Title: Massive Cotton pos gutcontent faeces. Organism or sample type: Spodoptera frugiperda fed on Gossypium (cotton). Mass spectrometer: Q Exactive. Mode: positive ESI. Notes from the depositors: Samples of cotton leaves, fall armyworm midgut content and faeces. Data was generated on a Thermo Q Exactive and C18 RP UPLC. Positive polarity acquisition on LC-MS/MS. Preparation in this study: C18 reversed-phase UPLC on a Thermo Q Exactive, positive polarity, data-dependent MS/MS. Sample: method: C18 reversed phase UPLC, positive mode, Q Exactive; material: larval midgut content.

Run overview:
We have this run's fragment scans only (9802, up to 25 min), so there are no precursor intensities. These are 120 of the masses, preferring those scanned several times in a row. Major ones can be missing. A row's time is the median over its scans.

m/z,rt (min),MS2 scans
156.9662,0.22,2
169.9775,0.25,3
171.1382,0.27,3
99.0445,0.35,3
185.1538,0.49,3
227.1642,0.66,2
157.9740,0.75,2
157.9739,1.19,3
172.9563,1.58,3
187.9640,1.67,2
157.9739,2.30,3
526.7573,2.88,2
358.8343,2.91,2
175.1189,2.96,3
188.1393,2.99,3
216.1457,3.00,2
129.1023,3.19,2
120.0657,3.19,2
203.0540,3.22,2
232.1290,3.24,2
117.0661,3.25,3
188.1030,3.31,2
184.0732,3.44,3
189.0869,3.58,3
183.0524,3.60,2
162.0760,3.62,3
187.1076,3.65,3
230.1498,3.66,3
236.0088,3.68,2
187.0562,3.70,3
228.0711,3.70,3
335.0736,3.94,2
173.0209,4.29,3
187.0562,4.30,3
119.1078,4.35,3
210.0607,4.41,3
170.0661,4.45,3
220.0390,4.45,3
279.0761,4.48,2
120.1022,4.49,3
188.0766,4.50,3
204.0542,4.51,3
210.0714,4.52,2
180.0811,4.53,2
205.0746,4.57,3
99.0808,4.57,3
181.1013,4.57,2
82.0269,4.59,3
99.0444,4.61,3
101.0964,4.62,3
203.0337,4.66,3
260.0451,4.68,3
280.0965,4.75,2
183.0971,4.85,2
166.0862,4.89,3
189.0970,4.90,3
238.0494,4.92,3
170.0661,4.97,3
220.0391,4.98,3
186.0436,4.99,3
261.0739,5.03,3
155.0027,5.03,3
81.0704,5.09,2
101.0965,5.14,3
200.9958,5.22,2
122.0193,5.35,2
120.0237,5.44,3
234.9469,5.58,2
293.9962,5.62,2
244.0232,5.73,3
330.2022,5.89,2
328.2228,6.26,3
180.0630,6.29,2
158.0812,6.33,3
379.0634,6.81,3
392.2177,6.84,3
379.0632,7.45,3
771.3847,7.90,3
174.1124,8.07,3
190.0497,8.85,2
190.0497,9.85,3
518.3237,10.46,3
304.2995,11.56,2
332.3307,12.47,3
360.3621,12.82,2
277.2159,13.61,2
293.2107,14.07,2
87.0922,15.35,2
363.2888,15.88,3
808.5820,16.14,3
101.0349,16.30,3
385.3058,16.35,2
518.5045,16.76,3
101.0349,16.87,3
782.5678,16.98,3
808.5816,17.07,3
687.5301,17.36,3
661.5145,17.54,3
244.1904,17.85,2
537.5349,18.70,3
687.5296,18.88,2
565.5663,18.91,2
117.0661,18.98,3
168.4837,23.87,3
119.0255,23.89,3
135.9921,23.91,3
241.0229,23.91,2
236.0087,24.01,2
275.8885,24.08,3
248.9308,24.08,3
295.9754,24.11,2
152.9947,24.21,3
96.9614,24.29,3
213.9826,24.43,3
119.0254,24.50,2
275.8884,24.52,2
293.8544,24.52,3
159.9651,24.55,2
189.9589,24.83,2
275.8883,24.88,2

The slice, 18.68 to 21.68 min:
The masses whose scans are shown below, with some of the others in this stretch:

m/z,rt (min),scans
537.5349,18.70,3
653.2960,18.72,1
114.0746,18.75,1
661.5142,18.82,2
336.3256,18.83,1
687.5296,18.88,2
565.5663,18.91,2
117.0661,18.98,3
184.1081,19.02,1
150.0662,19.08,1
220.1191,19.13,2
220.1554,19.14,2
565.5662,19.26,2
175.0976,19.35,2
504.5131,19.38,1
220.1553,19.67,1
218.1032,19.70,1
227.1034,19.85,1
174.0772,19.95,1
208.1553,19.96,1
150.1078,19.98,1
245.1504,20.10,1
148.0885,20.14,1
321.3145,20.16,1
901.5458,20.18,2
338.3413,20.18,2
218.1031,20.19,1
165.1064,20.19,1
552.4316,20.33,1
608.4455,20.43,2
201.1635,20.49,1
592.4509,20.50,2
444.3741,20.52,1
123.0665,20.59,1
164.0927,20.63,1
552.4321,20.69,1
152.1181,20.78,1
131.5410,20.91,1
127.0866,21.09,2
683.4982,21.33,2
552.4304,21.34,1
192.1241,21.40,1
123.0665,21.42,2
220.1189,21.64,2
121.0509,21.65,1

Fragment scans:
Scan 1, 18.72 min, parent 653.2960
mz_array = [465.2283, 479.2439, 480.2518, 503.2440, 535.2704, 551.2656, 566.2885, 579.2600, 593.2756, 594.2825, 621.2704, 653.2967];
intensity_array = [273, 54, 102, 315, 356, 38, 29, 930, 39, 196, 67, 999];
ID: Likely formula C37H40N4O7 ([M+H]+, ion C37H41N4O7+). (p = 0.96).
Assigned peaks: 551.2656 C33H35N4O4+; 579.2600 C34H35N4O5+ (loss of C3H6O2); 593.2756 C35H37N4O5+ (loss of C2H4O2); 653.2967 precursor
Ranked candidates for C37H40N4O7 [M+H]+: 30% C=Cc1c(C)c2cc3nc(c4c5nc(cc6[nH]c(cc1[nH]2)c(C)c6CC)C(C)=C5C(=O)OC4(OC)C(=O)OC)C(CCC(=O)OC)C3C; 24% C=Cc1c2[nH]c(c1C)C=C1N=C(C(=C(O)C(=O)OC)C3=NC(=CC4=NC(=C2)C(C)=C4CC)C(C)=C3C(=O)OC)C(CCC(=O)OC)C1C; 3% CCC1=C(C=O)c2cc3[nH]c(cc4nc(c5c6[nH]c(cc1n2)c(C)c6C(=O)C5(OC)C(=O)OC)C(CCC(=O)OC)C4C)c(C)c3CC (in silico); 43% none of these

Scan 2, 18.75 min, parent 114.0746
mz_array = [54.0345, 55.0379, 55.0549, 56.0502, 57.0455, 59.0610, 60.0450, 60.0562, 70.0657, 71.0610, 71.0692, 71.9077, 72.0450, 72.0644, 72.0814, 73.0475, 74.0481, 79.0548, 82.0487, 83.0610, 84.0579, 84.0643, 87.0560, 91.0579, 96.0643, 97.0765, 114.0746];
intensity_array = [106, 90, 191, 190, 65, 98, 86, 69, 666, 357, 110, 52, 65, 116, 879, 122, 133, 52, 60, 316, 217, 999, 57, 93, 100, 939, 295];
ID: Losses from the precursor: H2O to 96.0643, CH2O to 84.0643. Formula: undetermined. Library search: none.

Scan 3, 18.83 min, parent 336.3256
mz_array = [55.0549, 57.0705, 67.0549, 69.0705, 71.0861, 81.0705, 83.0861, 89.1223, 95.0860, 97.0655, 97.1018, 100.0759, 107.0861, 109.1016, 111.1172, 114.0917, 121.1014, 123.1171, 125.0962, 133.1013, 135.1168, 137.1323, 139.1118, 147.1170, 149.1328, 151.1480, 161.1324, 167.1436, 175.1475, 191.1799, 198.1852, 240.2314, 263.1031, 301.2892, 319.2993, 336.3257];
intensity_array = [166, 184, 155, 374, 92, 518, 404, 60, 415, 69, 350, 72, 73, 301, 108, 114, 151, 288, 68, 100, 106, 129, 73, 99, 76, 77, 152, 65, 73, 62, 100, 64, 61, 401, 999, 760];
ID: Composition C22H42NO+; not identified further. (p = 0.99).
Assigned peaks: 55.0549 C4H7+; 57.0705 C4H9+; 67.0549 C5H7+; 69.0705 C5H9+; 71.0861 C5H11+; 81.0705 C6H9+; 83.0861 C6H11+; 95.0860 C7H11+; 97.0655 C6H9O+; 97.1018 C7H13+; 100.0759 C5H10NO+; 107.0861 C8H11+; 109.1016 C8H13+; 111.1172 C8H15+; 114.0917 C6H12NO+; 121.1014 C9H13+; 123.1171 C9H15+; 125.0962 C8H13O+; 133.1013 C10H13+; 135.1168 C10H15+; 137.1323 C10H17+; 139.1118 C9H15O+; 147.1170 C11H15+; 149.1328 C11H17+; 151.1480 C11H19+; 161.1324 C12H17+; 167.1436 C11H19O+; 191.1799 C14H23+; 198.1852 C12H24NO+; 301.2892 C22H37+ (loss of H2O + NH3); 336.3257 precursor

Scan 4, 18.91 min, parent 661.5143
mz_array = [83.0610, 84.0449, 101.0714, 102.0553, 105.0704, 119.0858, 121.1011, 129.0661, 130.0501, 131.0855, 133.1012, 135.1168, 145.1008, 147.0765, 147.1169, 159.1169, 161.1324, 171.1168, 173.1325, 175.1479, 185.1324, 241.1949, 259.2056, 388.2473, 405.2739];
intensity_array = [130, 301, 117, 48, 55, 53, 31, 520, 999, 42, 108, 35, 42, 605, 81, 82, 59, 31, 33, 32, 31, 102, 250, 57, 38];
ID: Likely formula C39H68N2O6 ([M+H]+, ion C39H69N2O6+). (p = 0.90).
Assigned peaks: 83.0610 C4H7N2+; 84.0449 C4H6NO+; 101.0714 C4H9N2O+; 102.0553 C4H8NO2+; 105.0704 C8H9+; 119.0858 C9H11+; 129.0661 C5H9N2O2+; 130.0501 C5H8NO3+; 131.0855 C10H11+; 133.1012 C10H13+; 145.1008 C11H13+; 147.0765 C5H11N2O3+; 147.1169 C11H15+; 159.1169 C12H15+; 161.1324 C12H17+; 241.1949 C18H25+; 259.2056 C18H27O+
Ranked candidates for C39H68N2O6 [M+H]+: 8% CCC=CCC=CCC=CC(CCCCCCC(=O)NC(CCC(N)=O)C(=O)O)OC(=O)CCCCCCCCCCCCCCC (in silico); 5% CCCCCCCCCCCCCCCC(=O)OC(C)C=CCC=CCC=CCCCCCCCC(=O)NC(CCC(N)=O)C(=O)O (in silico); 3% CCC=CCC=CC(C=CCCCCCCCC(=O)NC(CCC(N)=O)C(=O)O)OC(=O)CCCCCCCCCCCCCCC (in silico); 84% none of these

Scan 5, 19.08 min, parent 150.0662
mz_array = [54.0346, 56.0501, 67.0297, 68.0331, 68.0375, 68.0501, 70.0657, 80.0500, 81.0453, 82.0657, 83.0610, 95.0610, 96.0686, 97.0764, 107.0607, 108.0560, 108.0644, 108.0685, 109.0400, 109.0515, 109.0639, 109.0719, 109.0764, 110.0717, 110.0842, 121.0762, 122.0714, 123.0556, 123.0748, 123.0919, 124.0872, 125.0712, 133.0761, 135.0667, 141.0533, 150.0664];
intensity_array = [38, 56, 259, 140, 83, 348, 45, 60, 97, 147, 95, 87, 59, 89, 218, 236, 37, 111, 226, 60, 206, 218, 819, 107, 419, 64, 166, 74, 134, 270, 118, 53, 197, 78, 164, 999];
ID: Ion formula probably C7H8N3O+.

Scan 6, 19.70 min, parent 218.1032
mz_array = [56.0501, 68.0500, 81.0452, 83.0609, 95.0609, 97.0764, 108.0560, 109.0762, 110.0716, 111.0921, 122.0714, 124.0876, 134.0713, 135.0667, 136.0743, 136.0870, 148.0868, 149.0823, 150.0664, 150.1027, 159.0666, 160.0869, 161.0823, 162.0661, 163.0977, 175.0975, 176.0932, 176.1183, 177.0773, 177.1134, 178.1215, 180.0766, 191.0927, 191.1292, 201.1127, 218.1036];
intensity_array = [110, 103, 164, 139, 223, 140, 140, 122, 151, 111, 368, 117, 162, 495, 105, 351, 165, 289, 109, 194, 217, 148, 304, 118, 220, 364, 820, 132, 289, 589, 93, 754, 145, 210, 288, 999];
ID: Composition C10H12N5O+; not identified further. This ion alone may not settle the call. (p = 0.91).
Assigned peaks: 56.0501 C3H6N+; 68.0500 C4H6N+; 81.0452 C4H5N2+; 83.0609 C4H7N2+; 95.0609 C5H7N2+; 97.0764 C5H9N2+; 108.0560 C5H6N3+; 109.0762 C6H9N2+; 110.0716 C5H8N3+; 122.0714 C6H8N3+ (loss of C4H4N2O); 124.0876 C6H10N3+ (loss of C4H2N2O); 134.0713 C7H8N3+ (loss of C3H4N2O); 135.0667 C6H7N4+ (loss of C4H5NO); 136.0743 C6H8N4+•; 136.0870 C7H10N3+ (loss of C3H2N2O); 148.0868 C8H10N3+ (loss of C2H2N2O); 149.0823 C7H9N4+ (loss of C3H3NO); 150.0664 C7H8N3O+ (loss of C3H4N2); 150.1027 C8H12N3+ (loss of C2N2O); 159.0666 C8H7N4+ (loss of C2H5NO); 160.0869 C9H10N3+ (loss of CH2N2O); 161.0823 C8H9N4+ (loss of C2H3NO); 162.0661 C8H8N3O+ (loss of C2H4N2); 163.0977 C8H11N4+ (loss of C2HNO); 175.0975 C9H11N4+ (loss of HNCO); 176.0932 C8H10N5+ (loss of C2H2O); 177.0773 C8H9N4O+ (loss of C2H3N); 191.0927 C9H11N4O+ (loss of HCN); 218.1036 precursor

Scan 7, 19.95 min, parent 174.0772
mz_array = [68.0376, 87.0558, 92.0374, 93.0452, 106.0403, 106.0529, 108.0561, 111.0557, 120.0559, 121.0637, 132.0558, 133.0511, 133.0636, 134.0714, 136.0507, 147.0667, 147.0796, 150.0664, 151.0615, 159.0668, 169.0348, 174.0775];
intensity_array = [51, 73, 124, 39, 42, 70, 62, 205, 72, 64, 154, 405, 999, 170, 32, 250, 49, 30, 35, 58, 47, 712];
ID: Composition C8H8N5+; not identified further. (p = 0.97).
Assigned peaks: 92.0374 C5H4N2+•; 106.0403 C5H4N3+ (loss of C3H4N2); 108.0561 C5H6N3+ (loss of C3H2N2); 120.0559 C6H6N3+ (loss of C2H2N2); 132.0558 C7H6N3+ (loss of CH2N2); 133.0511 C6H5N4+ (loss of C2H3N); 133.0636 C7H7N3+•; 134.0714 C7H8N3+ (loss of CN2); 147.0667 C7H7N4+ (loss of HCN); 174.0775 precursor

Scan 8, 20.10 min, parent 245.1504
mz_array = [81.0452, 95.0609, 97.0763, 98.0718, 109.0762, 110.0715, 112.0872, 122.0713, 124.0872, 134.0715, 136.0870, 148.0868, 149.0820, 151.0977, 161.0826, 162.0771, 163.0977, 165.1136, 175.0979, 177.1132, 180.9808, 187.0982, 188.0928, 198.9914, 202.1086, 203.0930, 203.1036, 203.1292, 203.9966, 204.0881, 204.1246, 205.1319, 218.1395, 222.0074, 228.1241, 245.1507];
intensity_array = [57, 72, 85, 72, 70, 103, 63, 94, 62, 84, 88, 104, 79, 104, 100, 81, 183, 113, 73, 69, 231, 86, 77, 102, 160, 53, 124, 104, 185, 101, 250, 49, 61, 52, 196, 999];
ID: Composition C12H17N6+; not identified further. This ion alone may not settle the call. (p = 0.98).
Assigned peaks: 81.0452 C4H5N2+; 95.0609 C5H7N2+; 97.0763 C5H9N2+; 98.0718 C4H8N3+; 109.0762 C6H9N2+; 110.0715 C5H8N3+; 112.0872 C5H10N3+; 122.0713 C6H8N3+; 124.0872 C6H10N3+; 134.0715 C7H8N3+; 136.0870 C7H10N3+; 148.0868 C8H10N3+ (loss of C4H7N3); 149.0820 C7H9N4+ (loss of C5H8N2); 151.0977 C7H11N4+ (loss of C5H6N2); 161.0826 C8H9N4+ (loss of C4H8N2); 162.0771 C7H8N5+ (loss of C5H9N); 163.0977 C8H11N4+ (loss of C4H6N2); 165.1136 C8H13N4+ (loss of C4H4N2); 175.0979 C9H11N4+ (loss of C3H6N2); 187.0982 C10H11N4+ (loss of C2H6N2); 188.0928 C9H10N5+ (loss of C3H7N); 202.1086 C10H12N5+ (loss of C2H5N); 203.1036 C9H11N6+ (loss of C3H6); 203.1292 C11H15N4+ (loss of CH2N2); 204.1246 C10H14N5+ (loss of C2H3N); 205.1319 C10H15N5+•; 228.1241 C12H14N5+ (loss of NH3); 245.1507 precursor

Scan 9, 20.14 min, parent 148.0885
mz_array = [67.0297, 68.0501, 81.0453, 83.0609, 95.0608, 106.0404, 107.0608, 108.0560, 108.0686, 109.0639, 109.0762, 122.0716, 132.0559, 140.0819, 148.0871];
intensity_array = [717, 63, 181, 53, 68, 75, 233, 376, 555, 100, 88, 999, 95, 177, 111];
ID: Likely formula C8H9N3 ([M+H]+, ion C8H10N3+). (p = 0.90).
Assigned peaks: 67.0297 C3H3N2+ (loss of C5H7N); 68.0501 C4H6N+ (loss of C4H4N2); 81.0453 C4H5N2+ (loss of C4H5N); 83.0609 C4H7N2+ (loss of C4H3N); 95.0608 C5H7N2+ (loss of C3H3N); 106.0404 C5H4N3+ (loss of C3H6); 107.0608 C6H7N2+ (loss of C2H3N); 108.0560 C5H6N3+ (loss of C3H4); 108.0686 C6H8N2+•; 109.0639 C5H7N3+•; 109.0762 C6H9N2+ (loss of C2HN); 122.0716 C6H8N3+ (loss of C2H2); 132.0559 C7H6N3+ (loss of CH4); 148.0871 precursor

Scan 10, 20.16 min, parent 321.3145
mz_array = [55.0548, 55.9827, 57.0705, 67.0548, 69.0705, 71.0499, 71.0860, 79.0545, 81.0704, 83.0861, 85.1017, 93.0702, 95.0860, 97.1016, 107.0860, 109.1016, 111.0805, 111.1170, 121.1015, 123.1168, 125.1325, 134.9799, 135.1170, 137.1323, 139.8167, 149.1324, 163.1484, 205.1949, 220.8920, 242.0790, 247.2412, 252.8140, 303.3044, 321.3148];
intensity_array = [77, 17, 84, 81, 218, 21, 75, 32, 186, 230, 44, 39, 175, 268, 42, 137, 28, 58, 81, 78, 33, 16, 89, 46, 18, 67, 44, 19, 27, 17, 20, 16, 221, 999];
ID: Likely formula C22H42O2 ([M+H-H2O]+, ion C22H41O+). (p = 0.85). Class: Fatty Acyls.
Assigned peaks: 55.0548 C4H7+; 57.0705 C4H9+; 67.0548 C5H7+; 69.0705 C5H9+; 71.0499 C4H7O+; 71.0860 C5H11+; 79.0545 C6H7+; 81.0704 C6H9+; 83.0861 C6H11+; 85.1017 C6H13+; 93.0702 C7H9+; 95.0860 C7H11+; 97.1016 C7H13+; 107.0860 C8H11+; 109.1016 C8H13+; 111.0805 C7H11O+; 111.1170 C8H15+; 121.1015 C9H13+; 123.1168 C9H15+; 125.1325 C9H17+; 135.1170 C10H15+; 137.1323 C10H17+; 149.1324 C11H17+; 163.1484 C12H19+; 205.1949 C15H25+; 321.3148 precursor

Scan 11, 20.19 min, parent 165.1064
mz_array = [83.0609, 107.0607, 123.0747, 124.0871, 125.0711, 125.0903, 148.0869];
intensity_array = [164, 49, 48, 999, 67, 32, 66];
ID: Formula: undetermined. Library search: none.

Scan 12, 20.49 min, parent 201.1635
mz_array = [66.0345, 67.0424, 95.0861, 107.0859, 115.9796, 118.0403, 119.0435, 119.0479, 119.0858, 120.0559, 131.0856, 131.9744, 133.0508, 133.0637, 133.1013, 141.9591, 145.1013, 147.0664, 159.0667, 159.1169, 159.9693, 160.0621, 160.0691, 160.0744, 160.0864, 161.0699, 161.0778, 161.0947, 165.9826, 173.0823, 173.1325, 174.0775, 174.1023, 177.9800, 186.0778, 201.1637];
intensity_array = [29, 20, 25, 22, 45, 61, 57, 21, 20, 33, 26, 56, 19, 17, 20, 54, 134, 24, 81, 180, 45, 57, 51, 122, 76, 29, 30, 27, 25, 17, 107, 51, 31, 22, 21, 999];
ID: Composition C15H21+; not identified further.

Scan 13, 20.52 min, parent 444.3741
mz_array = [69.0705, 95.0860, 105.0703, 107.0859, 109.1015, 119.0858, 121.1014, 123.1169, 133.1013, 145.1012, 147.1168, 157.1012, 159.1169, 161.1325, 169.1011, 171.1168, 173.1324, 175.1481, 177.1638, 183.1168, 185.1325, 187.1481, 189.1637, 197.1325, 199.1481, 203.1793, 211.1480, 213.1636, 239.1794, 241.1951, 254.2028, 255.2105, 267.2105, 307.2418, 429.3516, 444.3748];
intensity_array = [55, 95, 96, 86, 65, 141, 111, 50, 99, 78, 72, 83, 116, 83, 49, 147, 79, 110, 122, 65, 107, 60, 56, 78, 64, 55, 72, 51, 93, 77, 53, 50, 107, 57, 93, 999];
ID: Small ions: 173.1324 C13H17+, 171.1168 C13H15+, 169.1011 C13H13+, 161.1325 C12H17+, 159.1169 C12H15+, 157.1012 C12H13+, 147.1168 C11H15+, 145.1012 C11H13+, 133.1013 C10H13+, 123.1169 C9H15+, 121.1014 C9H13+, 119.0858 C9H11+, 109.1015 C8H13+, 107.0859 C8H11+, 105.0703 C8H9+, 95.0860 C7H11+, 69.0705 C5H9+. Formula: undetermined. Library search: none.

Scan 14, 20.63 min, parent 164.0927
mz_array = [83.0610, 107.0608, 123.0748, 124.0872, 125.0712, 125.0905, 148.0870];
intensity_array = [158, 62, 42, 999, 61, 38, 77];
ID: Composition C7H10N5+; not identified further. Possibly formed in the source. (p = 0.92).
Assigned peaks: 83.0610 C4H7N2+ (loss of C3H3N3); 107.0608 C6H7N2+ (loss of CH3N3); 124.0872 C6H10N3+ (loss of CN2)

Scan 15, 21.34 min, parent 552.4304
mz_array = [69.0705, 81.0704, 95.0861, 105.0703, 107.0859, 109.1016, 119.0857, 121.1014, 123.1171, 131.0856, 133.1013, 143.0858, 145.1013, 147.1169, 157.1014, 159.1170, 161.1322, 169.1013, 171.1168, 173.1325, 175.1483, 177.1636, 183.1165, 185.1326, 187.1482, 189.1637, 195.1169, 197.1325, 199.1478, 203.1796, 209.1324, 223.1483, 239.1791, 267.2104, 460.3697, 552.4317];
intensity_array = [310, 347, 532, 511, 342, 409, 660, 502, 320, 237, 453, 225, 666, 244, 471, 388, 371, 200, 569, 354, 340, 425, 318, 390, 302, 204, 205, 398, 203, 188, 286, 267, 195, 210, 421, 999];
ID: Small ions: 173.1325 C13H17+, 171.1168 C13H15+, 169.1013 C13H13+, 159.1170 C12H15+, 157.1014 C12H13+, 147.1169 C11H15+, 145.1013 C11H13+, 143.0858 C11H11+, 133.1013 C10H13+, 131.0856 C10H11+, 123.1171 C9H15+, 121.1014 C9H13+, 119.0857 C9H11+, 109.1016 C8H13+, 107.0859 C8H11+, 105.0703 C8H9+, 95.0861 C7H11+, 81.0704 C6H9+, 69.0705 C5H9+. Ranked ion formulas (unconfirmed): C38H54N3+, score 0.10. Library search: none.

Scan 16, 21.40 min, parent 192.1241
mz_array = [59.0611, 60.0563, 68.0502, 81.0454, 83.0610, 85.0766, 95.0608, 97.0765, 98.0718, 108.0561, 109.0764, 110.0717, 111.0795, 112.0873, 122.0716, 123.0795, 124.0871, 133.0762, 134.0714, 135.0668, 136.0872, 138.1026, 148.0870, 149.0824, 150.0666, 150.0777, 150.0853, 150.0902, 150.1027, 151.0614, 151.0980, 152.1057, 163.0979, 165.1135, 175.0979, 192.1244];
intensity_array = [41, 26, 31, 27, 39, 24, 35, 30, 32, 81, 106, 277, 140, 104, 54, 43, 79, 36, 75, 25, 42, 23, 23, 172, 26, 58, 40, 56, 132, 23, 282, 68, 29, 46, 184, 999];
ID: Ion formula probably C9H14N5+. (p = 0.88).
Assigned peaks: 59.0611 C2H7N2+; 68.0502 C4H6N+; 81.0454 C4H5N2+; 83.0610 C4H7N2+; 85.0766 C4H9N2+; 95.0608 C5H7N2+ (loss of C4H7N3); 97.0765 C5H9N2+ (loss of C4H5N3); 98.0718 C4H8N3+ (loss of C5H6N2); 108.0561 C5H6N3+ (loss of C4H8N2); 109.0764 C6H9N2+ (loss of C3H5N3); 110.0717 C5H8N3+ (loss of C4H6N2); 112.0873 C5H10N3+ (loss of C4H4N2); 122.0716 C6H8N3+ (loss of C3H6N2); 123.0795 C6H9N3+•; 124.0871 C6H10N3+ (loss of C3H4N2); 133.0762 C8H9N2+ (loss of CH5N3); 134.0714 C7H8N3+ (loss of C2H6N2); 135.0668 C6H7N4+ (loss of C3H7N); 136.0872 C7H10N3+ (loss of C2H4N2); 138.1026 C7H12N3+ (loss of C2H2N2); 148.0870 C8H10N3+ (loss of CH4N2); 149.0824 C7H9N4+ (loss of C2H5N); 150.0777 C6H8N5+ (loss of C3H6); 150.0902 C7H10N4+•; 150.1027 C8H12N3+ (loss of CH2N2); 151.0980 C7H11N4+ (loss of C2H3N); 152.1057 C7H12N4+•; 163.0979 C8H11N4+ (loss of CH3N); 165.1135 C8H13N4+ (loss of HCN); 175.0979 C9H11N4+ (loss of NH3); 192.1244 precursor

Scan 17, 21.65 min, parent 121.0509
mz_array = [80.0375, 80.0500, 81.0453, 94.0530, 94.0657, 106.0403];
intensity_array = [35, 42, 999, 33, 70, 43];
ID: Ion formula probably C5H5N4+. (p = 0.51).
Assigned peaks: 81.0453 C4H5N2+ (loss of CN2)

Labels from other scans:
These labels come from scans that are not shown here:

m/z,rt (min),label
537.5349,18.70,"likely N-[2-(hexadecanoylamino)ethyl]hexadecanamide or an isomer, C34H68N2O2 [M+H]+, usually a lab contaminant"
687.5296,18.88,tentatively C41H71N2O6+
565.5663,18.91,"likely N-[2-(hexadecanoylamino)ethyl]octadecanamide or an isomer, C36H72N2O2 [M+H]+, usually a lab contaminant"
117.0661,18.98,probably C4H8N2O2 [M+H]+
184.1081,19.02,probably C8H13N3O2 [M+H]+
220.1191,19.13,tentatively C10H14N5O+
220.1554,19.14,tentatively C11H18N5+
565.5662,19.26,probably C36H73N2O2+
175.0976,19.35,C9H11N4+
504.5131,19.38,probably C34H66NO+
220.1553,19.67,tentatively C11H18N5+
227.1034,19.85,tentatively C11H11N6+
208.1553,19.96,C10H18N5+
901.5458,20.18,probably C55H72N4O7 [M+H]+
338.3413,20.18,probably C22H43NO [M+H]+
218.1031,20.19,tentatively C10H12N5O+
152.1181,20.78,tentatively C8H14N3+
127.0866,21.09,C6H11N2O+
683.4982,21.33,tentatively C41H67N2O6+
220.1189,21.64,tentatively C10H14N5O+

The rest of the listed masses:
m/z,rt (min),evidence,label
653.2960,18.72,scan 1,probably C37H40N4O7 [M+H]+
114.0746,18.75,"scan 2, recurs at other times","unlabelled (perhaps background, or a peak's tail)"
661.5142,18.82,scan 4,probably C39H68N2O6 [M+H]+
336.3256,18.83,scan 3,C22H42NO+
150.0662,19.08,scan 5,tentatively C7H8N3O+
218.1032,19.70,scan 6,probably C10H12N5O+
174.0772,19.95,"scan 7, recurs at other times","C8H8N5+ (perhaps background, or a peak's tail)"
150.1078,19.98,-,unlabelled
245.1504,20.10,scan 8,probably C12H17N6+
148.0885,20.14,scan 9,probably C8H9N3 [M+H]+
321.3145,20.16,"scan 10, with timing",probably [M+H-NH3]+ of the molecule that gives 338.3413 (C22H43NO)
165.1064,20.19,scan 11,unlabelled
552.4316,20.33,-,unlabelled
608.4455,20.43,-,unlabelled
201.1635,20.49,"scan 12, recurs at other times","probably C15H21+ (perhaps background, or a peak's tail)"
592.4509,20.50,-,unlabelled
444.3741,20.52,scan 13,unlabelled
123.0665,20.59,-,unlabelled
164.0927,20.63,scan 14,probably C7H10N5+
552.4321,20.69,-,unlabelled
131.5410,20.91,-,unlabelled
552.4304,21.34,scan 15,unlabelled
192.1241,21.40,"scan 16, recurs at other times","tentatively C9H14N5+ (perhaps background, or a peak's tail)"
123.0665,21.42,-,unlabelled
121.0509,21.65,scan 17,tentatively C5H5N4+

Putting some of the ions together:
- At 20.18 min, 2 masses probably come from one molecule, C22H43NO: 338.3413 [M+H]+ and 321.3145 [M+H-NH3]+.